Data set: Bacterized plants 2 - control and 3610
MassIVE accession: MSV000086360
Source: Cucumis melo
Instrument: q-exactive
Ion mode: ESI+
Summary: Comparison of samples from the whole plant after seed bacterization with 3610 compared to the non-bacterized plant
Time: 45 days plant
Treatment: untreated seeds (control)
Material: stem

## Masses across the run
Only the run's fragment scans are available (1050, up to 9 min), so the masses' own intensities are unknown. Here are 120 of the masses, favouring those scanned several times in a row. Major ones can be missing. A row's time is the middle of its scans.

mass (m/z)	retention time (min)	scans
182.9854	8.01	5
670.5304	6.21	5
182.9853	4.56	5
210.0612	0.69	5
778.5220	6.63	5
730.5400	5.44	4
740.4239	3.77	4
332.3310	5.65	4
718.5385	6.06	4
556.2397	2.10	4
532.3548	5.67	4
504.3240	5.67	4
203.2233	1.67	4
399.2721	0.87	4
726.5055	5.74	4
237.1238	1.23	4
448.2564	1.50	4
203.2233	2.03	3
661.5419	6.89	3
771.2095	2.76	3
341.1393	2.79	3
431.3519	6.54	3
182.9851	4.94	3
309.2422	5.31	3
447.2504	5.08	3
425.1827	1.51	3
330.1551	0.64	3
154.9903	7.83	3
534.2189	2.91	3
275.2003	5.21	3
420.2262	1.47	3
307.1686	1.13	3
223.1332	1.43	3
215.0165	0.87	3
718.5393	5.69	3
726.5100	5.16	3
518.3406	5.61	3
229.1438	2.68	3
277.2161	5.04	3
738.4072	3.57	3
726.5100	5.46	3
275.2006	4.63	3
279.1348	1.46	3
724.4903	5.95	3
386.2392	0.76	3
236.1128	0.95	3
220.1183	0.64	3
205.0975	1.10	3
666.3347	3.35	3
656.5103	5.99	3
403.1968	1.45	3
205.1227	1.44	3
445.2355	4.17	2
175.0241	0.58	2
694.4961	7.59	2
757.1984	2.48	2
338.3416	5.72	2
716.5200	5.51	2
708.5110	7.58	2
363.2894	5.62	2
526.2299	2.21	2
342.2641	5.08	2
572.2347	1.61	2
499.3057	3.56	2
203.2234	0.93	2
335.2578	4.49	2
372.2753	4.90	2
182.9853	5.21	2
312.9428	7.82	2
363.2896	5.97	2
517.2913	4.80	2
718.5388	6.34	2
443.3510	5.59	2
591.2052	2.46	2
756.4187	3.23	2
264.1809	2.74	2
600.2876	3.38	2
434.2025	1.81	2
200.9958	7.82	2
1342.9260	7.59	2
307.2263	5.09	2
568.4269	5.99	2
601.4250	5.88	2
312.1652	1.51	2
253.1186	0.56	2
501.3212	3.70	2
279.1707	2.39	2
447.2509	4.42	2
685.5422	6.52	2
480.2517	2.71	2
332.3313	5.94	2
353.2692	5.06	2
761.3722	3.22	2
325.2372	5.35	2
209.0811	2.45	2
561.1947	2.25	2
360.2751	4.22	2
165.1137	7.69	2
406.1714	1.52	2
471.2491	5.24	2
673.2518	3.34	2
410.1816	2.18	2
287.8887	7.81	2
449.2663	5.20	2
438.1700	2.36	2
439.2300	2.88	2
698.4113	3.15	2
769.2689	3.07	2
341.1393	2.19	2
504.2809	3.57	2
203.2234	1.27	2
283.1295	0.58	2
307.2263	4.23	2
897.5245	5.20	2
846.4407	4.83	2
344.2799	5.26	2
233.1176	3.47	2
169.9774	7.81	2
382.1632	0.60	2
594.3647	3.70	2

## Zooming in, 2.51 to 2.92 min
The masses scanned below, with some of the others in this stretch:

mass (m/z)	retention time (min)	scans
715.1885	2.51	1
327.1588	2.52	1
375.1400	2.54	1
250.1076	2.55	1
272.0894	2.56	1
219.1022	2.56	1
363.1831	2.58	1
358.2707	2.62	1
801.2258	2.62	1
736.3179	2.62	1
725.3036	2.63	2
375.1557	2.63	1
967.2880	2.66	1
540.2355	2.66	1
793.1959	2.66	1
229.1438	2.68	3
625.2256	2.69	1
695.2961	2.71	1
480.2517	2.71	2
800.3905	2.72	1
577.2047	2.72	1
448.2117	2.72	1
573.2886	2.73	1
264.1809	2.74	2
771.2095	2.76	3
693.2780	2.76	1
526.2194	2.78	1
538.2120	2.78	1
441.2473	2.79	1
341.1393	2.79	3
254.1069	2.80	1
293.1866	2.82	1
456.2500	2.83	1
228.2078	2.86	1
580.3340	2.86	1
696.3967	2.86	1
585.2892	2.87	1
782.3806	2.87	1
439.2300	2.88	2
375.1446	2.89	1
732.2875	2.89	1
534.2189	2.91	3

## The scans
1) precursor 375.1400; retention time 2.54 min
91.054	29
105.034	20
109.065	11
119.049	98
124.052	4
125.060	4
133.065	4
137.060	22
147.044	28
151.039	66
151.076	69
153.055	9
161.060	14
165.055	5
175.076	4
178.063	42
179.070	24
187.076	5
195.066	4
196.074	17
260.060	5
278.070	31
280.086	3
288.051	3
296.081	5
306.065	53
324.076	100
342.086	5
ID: Fragments with one fitting formula: 153.055 C8H9O3+, 91.054 C7H7+. Often a marker: 91.054 (benzyl or tropylium); isomers are possible. No formula scored well. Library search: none.

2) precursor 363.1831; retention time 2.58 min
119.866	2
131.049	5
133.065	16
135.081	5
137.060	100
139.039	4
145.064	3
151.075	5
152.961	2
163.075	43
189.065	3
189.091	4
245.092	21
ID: [M+H]+ of C20H26O6; best candidate, uncertain: Secoisolariciresinol, COc1cc(CC(CO)C(CO)Cc2ccc(O)c(OC)c2)ccc1O.
Peak formulas, by exact mass: 189.091 = C12H13O2+ loss of C8H14O4 | 163.075 = C10H11O2+ | 151.075 = C9H11O2+ | 139.039 = C7H7O3+ | 137.060 = C8H9O2+ | 135.081 = C9H11O+ | 133.065 = C9H9O+ | 131.049 = C9H7O+
Structure candidates for C20H26O6 [M+H]+, most likely first: Secoisolariciresinol, COc1cc(CC(CO)C(CO)Cc2ccc(O)c(OC)c2)ccc1O: 61% | Tetrahydrodehydrodiconiferyl alcohol, COc1cc(CC(CO)c2cc(CCCO)cc(OC)c2O)ccc1O: 3% | none of these: 36%

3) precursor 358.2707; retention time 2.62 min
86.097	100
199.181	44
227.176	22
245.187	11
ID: Likely formula C18H35N3O4 ([M+H]+, ion C18H36N3O4+).
Peak formulas, by exact mass: 245.187 = C12H25N2O3+ loss of C6H11NO | 227.176 = C12H23N2O2+ loss of C6H13NO2 | 199.181 = C11H23N2O+ loss of C7H13NO3 | 86.097 = C5H12N+
Structure candidates for C18H35N3O4 [M+H]+, most likely first: Leu-leu-leu, CC(C)CC(N)C(=O)NC(CC(C)C)C(=O)NC(CC(C)C)C(=O)O: 15% | Ile-Ile-Ile, CCC(C)C(N)C(=O)NC(C(=O)NC(C(=O)O)C(C)CC)C(C)CC: 4% | none of these: 81%

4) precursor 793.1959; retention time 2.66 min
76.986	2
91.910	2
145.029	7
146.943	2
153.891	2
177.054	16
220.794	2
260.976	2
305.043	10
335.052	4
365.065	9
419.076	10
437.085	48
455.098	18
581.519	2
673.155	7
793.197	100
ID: Likely formula C37H38O18 ([M+Na]+, ion C37H38NaO18+). Class: Flavonoids.
Peak formulas, by exact mass: 793.197 = precursor | 335.052 = C17H12NaO6+ | 177.054 = C10H9O3+ | 145.029 = C9H5O2+
Structure candidates for C37H38O18 [M+Na]+, most likely first: 2''-O-(6-feruloylglucosyl)isovitexin, COc1cc(C=CC(=O)OCC2OC(OC3C(c4c(O)cc5oc(-c6ccc(O)cc6)cc(=O)c5c4O)OC(CO)C(O)C3O)C(O)C(O)C2O)ccc1O: 27% | 6'''-Feruloylsaponarin, COc1cc(C=CC(=O)OCC2OC(Oc3cc4oc(-c5ccc(O)cc5)cc(=O)c4c(O)c3C3OC(CO)C(O)C(O)C3O)C(O)C(O)C2O)ccc1O: 12% | none of these: 61%

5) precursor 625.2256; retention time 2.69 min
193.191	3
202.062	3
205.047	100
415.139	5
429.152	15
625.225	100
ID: Best ion formula, uncertain: C31H38NaO12+.
Peak formulas, by exact mass: 625.225 = precursor | 415.139 = C22H23O8+ | 205.047 = C9H10NaO4+

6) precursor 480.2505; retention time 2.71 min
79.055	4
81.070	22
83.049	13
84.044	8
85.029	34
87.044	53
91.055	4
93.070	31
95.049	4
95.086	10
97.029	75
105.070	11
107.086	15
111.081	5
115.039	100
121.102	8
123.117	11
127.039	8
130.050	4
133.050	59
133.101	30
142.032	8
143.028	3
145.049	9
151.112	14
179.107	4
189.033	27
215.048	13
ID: Fragments with one fitting formula: 133.101 C10H13+, 123.117 C9H15+, 121.102 C9H13+, 115.039 C5H7O3+, 111.081 C7H11O+, 107.086 C8H11+, 105.070 C8H9+, 95.086 C7H11+, 93.070 C7H9+, 87.044 C4H7O2+, 85.029 C4H5O2+, 84.044 C4H6NO+, 83.049 C5H7O+, 81.070 C6H9+. Candidate ion formulas, none certain: C25H39NO6P+, score 0.30. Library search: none.

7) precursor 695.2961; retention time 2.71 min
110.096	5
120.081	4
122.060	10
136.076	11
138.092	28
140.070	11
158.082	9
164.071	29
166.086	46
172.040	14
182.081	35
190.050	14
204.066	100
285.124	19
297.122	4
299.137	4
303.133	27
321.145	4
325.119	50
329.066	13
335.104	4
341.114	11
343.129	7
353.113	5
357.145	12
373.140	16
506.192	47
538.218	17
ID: Likely formula C35H42N4O11 ([M+H]+, ion C35H43N4O11+).
Peak formulas, by exact mass: 538.218 = C28H32N3O8+ loss of C7H11NO3 | 506.192 = C27H28N3O7+ loss of C8H15NO4 | 373.140 = C19H21N2O6+ | 357.145 = C19H21N2O5+ | 353.113 = C19H17N2O5+ | 343.129 = C18H19N2O5+ | 341.114 = C18H17N2O5+ | 325.119 = C18H17N2O4+ | 303.133 = C16H19N2O4+ | 285.124 = C16H17N2O3+ | 204.066 = C11H10NO3+ | 190.050 = C10H8NO3+ | 182.081 = C9H12NO3+ | 172.040 = C10H6NO2+ | 166.086 = C9H12NO2+ | 164.071 = C9H10NO2+ | 158.082 = C7H12NO3+ | 140.070 = C7H10NO2+ | 138.092 = C8H12NO+ | 136.076 = C8H10NO+ | 122.060 = C7H8NO+ | 110.096 = C7H12N+

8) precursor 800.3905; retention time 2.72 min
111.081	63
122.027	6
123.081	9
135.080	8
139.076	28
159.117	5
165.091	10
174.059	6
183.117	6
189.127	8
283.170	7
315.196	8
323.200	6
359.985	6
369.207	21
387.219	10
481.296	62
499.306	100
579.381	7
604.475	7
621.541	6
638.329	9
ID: Best ion formula, uncertain: C39H62NO14S+.
Peak formulas, by exact mass: 499.306 = C30H43O6+ | 369.207 = C23H29O4+ | 323.200 = C22H27O2+ | 315.196 = C20H27O3+ | 283.170 = C19H23O2+ | 189.127 = C13H17O+ | 183.117 = C14H15+ | 174.059 = C7H12NO2S+ | 165.091 = C10H13O2+ | 159.117 = C12H15+ | 139.076 = C8H11O2+ | 135.080 = C9H11O+ | 123.081 = C8H11O+ | 122.027 = C3H8NO2S+ | 111.081 = C7H11O+

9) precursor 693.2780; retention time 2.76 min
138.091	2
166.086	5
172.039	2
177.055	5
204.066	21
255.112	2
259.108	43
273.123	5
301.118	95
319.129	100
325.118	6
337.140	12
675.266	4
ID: Likely formula C35H40N4O11 ([M+H]+, ion C35H41N4O11+).
Peak formulas, by exact mass: 675.266 = C35H39N4O10+ loss of H2O | 337.140 = C16H21N2O6+ | 325.118 = C18H17N2O4+ | 319.129 = C16H19N2O5+ | 301.118 = C16H17N2O4+ | 273.123 = C15H17N2O3+ | 259.108 = C14H15N2O3+ | 204.066 = C11H10NO3+ | 177.055 = C10H9O3+ | 166.086 = C9H12NO2+
Structure candidates for C35H40N4O11 [M+H]+, most likely first: COC(=O)C1C(=O)c2c([nH]c(Cc3[nH]c(C=O)c(C)c3CCO)c2C)C1c1[nH]c(C=C2NC(=O)C(C(O)CO)=C2CO)c(C)c1CCC(=O)O (in silico): 11% | none of these: 89%

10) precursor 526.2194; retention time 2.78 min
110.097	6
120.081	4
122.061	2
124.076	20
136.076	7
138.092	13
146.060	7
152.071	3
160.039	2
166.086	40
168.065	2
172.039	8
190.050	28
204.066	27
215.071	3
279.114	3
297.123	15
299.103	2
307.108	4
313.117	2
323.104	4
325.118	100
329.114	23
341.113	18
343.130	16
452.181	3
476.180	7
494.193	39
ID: Likely formula C27H31N3O8 ([M+H]+, ion C27H32N3O8+).
Peak formulas, by exact mass: 494.193 = C26H28N3O7+ loss of CH4O | 476.180 = C26H26N3O6+ | 343.130 = C18H19N2O5+ loss of C9H13NO3 | 341.113 = C18H17N2O5+ loss of C9H15NO3 | 329.114 = C17H17N2O5+ loss of C10H15NO3 | 325.118 = C18H17N2O4+ | 297.123 = C17H17N2O3+ | 204.066 = C11H10NO3+ | 190.050 = C10H8NO3+ | 172.039 = C10H6NO2+ | 166.086 = C9H12NO2+ | 146.060 = C9H8NO+ | 138.092 = C8H12NO+ | 136.076 = C8H10NO+ | 124.076 = C7H10NO+ | 110.097 = C7H12N+

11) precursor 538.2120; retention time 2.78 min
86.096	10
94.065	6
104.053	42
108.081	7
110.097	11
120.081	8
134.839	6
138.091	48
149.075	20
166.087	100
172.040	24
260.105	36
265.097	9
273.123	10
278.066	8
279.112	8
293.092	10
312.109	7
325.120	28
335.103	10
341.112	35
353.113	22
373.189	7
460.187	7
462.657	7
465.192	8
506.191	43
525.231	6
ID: Fragments with one fitting formula: 120.081 C8H10N+, 110.097 C7H12N+, 108.081 C7H10N+, 94.065 C6H8N+, 86.096 C5H12N+. No formula scored well. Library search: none.

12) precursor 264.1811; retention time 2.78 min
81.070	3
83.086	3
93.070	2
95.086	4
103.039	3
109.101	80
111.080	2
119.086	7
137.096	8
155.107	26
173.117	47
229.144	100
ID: Tentatively the lipid MG 9:1;O (C12H22O5, [M+NH4]+).
Peak formulas, by exact mass: 229.144 = C12H21O4+ loss of H2O + NH3 | 173.117 = C9H17O3+ loss of C3H9NO2 | 155.107 = C9H15O2+ | 137.096 = C9H13O+ | 119.086 = C9H11+ | 109.101 = C8H13+ | 95.086 = C7H11+

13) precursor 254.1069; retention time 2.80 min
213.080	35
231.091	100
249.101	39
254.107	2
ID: Likely metal adduct ion.

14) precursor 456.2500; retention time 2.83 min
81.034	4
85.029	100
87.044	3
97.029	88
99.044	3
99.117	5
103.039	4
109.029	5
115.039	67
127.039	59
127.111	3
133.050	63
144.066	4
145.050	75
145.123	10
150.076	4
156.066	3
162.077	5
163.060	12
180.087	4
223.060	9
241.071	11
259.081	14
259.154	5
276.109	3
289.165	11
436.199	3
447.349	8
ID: Fragments with one fitting formula: 145.123 C8H17O2+, 115.039 C5H7O3+, 109.029 C6H5O2+, 99.117 C7H15+, 85.029 C4H5O2+. Candidate ion formulas, none certain: C23H39NO6P+, score 0.26. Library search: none.

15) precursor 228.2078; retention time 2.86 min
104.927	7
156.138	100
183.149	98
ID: Best ion formula, uncertain: C12H26N3O+. A better scan would help confirm this.
Peak formulas, by exact mass: 183.149 = C10H19N2O+ loss of C2H7N | 156.138 = C9H18NO+ loss of C3H8N2

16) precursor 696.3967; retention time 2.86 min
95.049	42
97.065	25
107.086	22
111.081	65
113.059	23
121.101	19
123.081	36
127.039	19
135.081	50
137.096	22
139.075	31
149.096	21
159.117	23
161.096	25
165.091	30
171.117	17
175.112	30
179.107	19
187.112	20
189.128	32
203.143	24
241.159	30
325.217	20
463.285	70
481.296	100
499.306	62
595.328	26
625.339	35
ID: Likely formula C36H54O12 ([M+NH4]+, ion C36H58NO12+).
Peak formulas, by exact mass: 625.339 = C36H49O9+ | 595.328 = C35H47O8+ | 499.306 = C30H43O6+ loss of C6H15NO6 | 325.217 = C22H29O2+ | 241.159 = C17H21O+ | 203.143 = C14H19O+ | 189.128 = C13H17O+ | 187.112 = C13H15O+ | 179.107 = C11H15O2+ | 175.112 = C12H15O+ | 171.117 = C13H15+ | 165.091 = C10H13O2+ | 161.096 = C11H13O+ | 159.117 = C12H15+ | 149.096 = C10H13O+ | 139.075 = C8H11O2+ | 137.096 = C9H13O+ | 135.081 = C9H11O+ | 127.039 = C6H7O3+ | 123.081 = C8H11O+ | 121.101 = C9H13+ | 113.059 = C6H9O2+ | 111.081 = C7H11O+ | 107.086 = C8H11+ | 97.065 = C6H9O+ | 95.049 = C6H7O+
Structure candidates for C36H54O12 [M+NH4]+, most likely first: arvenin III, CC(C)(O)C=CC(=O)C(C)(O)C1C(O)CC2(C)C3CC=C4C(CC(OC5OC(CO)C(O)C(O)C5O)C(=O)C4(C)C)C3(C)C(=O)CC12C: 12% | none of these: 88%

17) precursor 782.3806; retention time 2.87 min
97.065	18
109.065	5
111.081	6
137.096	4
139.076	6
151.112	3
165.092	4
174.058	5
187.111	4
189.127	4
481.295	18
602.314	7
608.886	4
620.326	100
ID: Likely formula C39H59NO13S ([M+H]+, ion C39H60NO13S+).
Peak formulas, by exact mass: 620.326 = C33H50NO8S+ loss of C6H10O5 | 602.314 = C33H48NO7S+ loss of C6H12O6 | 481.295 = C30H41O5+ | 189.127 = C13H17O+ | 174.058 = C7H12NO2S+ | 139.076 = C8H11O2+ | 111.081 = C7H11O+ | 109.065 = C7H9O+ | 97.065 = C6H9O+

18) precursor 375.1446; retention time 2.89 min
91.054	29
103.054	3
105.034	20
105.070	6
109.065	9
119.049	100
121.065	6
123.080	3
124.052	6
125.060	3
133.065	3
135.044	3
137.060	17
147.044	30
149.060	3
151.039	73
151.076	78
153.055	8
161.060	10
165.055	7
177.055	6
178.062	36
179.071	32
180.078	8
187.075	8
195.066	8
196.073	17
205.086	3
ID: Likely formula C20H22O7 ([M+H]+, ion C20H23O7+).
Peak formulas, by exact mass: 196.073 = C10H12O4+• | 195.066 = C10H11O4+ loss of C10H12O3 | 187.075 = C12H11O2+ loss of C8H12O5 | 179.071 = C10H11O3+ loss of C10H12O4 | 178.062 = C10H10O3+• | 177.055 = C10H9O3+ loss of C10H14O4 | 165.055 = C9H9O3+ | 161.060 = C10H9O2+ | 153.055 = C8H9O3+ | 151.076 = C9H11O2+ | 151.039 = C8H7O3+ | 147.044 = C9H7O2+ | 137.060 = C8H9O2+ | 121.065 = C8H9O+ | 119.049 = C8H7O+ | 109.065 = C7H9O+ | 105.070 = C8H9+ | 105.034 = C7H5O+ | 91.054 = C7H7+

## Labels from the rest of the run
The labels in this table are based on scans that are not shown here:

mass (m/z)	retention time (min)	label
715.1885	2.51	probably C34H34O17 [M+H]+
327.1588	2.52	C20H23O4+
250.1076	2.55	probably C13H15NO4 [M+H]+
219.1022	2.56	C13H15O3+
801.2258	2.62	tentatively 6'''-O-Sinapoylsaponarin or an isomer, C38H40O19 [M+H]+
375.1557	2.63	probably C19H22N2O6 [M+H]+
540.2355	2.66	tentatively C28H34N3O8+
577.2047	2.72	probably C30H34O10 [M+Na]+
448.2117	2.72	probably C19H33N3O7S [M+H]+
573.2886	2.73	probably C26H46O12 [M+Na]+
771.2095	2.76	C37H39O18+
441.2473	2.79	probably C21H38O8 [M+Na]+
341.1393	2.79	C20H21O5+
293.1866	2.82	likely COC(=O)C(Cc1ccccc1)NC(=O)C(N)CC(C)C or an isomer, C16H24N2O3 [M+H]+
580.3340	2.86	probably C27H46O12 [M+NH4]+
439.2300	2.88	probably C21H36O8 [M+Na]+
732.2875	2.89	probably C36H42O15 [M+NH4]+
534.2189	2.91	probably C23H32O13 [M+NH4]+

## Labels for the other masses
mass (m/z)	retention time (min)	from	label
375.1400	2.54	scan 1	unknown
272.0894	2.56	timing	probably [M+Na]+ of the molecule that gives 250.1076 (C13H15NO4)
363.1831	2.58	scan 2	tentatively Secoisolariciresinol, C20H26O6 [M+H]+
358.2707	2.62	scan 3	probably C18H35N3O4 [M+H]+
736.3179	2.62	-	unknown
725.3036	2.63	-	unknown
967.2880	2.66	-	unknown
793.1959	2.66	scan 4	probably C37H38O18 [M+Na]+
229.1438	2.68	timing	probably [M+H-H2O]+ of the molecule that gives 264.1809 (tentatively MG 9:1;O)
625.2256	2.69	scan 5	tentatively C31H38NaO12+
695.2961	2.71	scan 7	probably C35H42N4O11 [M+H]+
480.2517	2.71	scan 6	unknown
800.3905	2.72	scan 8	tentatively C39H62NO14S+
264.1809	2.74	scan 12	tentatively MG 9:1;O, C12H22O5 [M+NH4]+
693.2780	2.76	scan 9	probably C35H40N4O11 [M+H]+
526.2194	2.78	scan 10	probably C27H31N3O8 [M+H]+
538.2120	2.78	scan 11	unknown
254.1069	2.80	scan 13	probably a metal adduct ion
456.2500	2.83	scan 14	unknown
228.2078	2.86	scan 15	tentatively C12H26N3O+
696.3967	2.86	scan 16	probably C36H54O12 [M+NH4]+
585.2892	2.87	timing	probably [M+Na]+ of the molecule that gives 580.3340 (C27H46O12)
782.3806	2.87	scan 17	probably C39H59NO13S [M+H]+
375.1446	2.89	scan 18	probably C20H22O7 [M+H]+

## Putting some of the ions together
- At 2.55 min, 2 masses probably come from one molecule, C13H15NO4: 250.1076 [M+H]+ and 272.0894 [M+Na]+.
- At 2.74 min, 2 masses probably come from one molecule, tentatively MG 9:1;O (C12H22O5): 264.1809 [M+NH4]+ and 229.1438 [M+H-H2O]+.
- At 2.86 min, 2 masses probably come from one molecule, C27H46O12: 580.3340 [M+NH4]+ and 585.2892 [M+Na]+.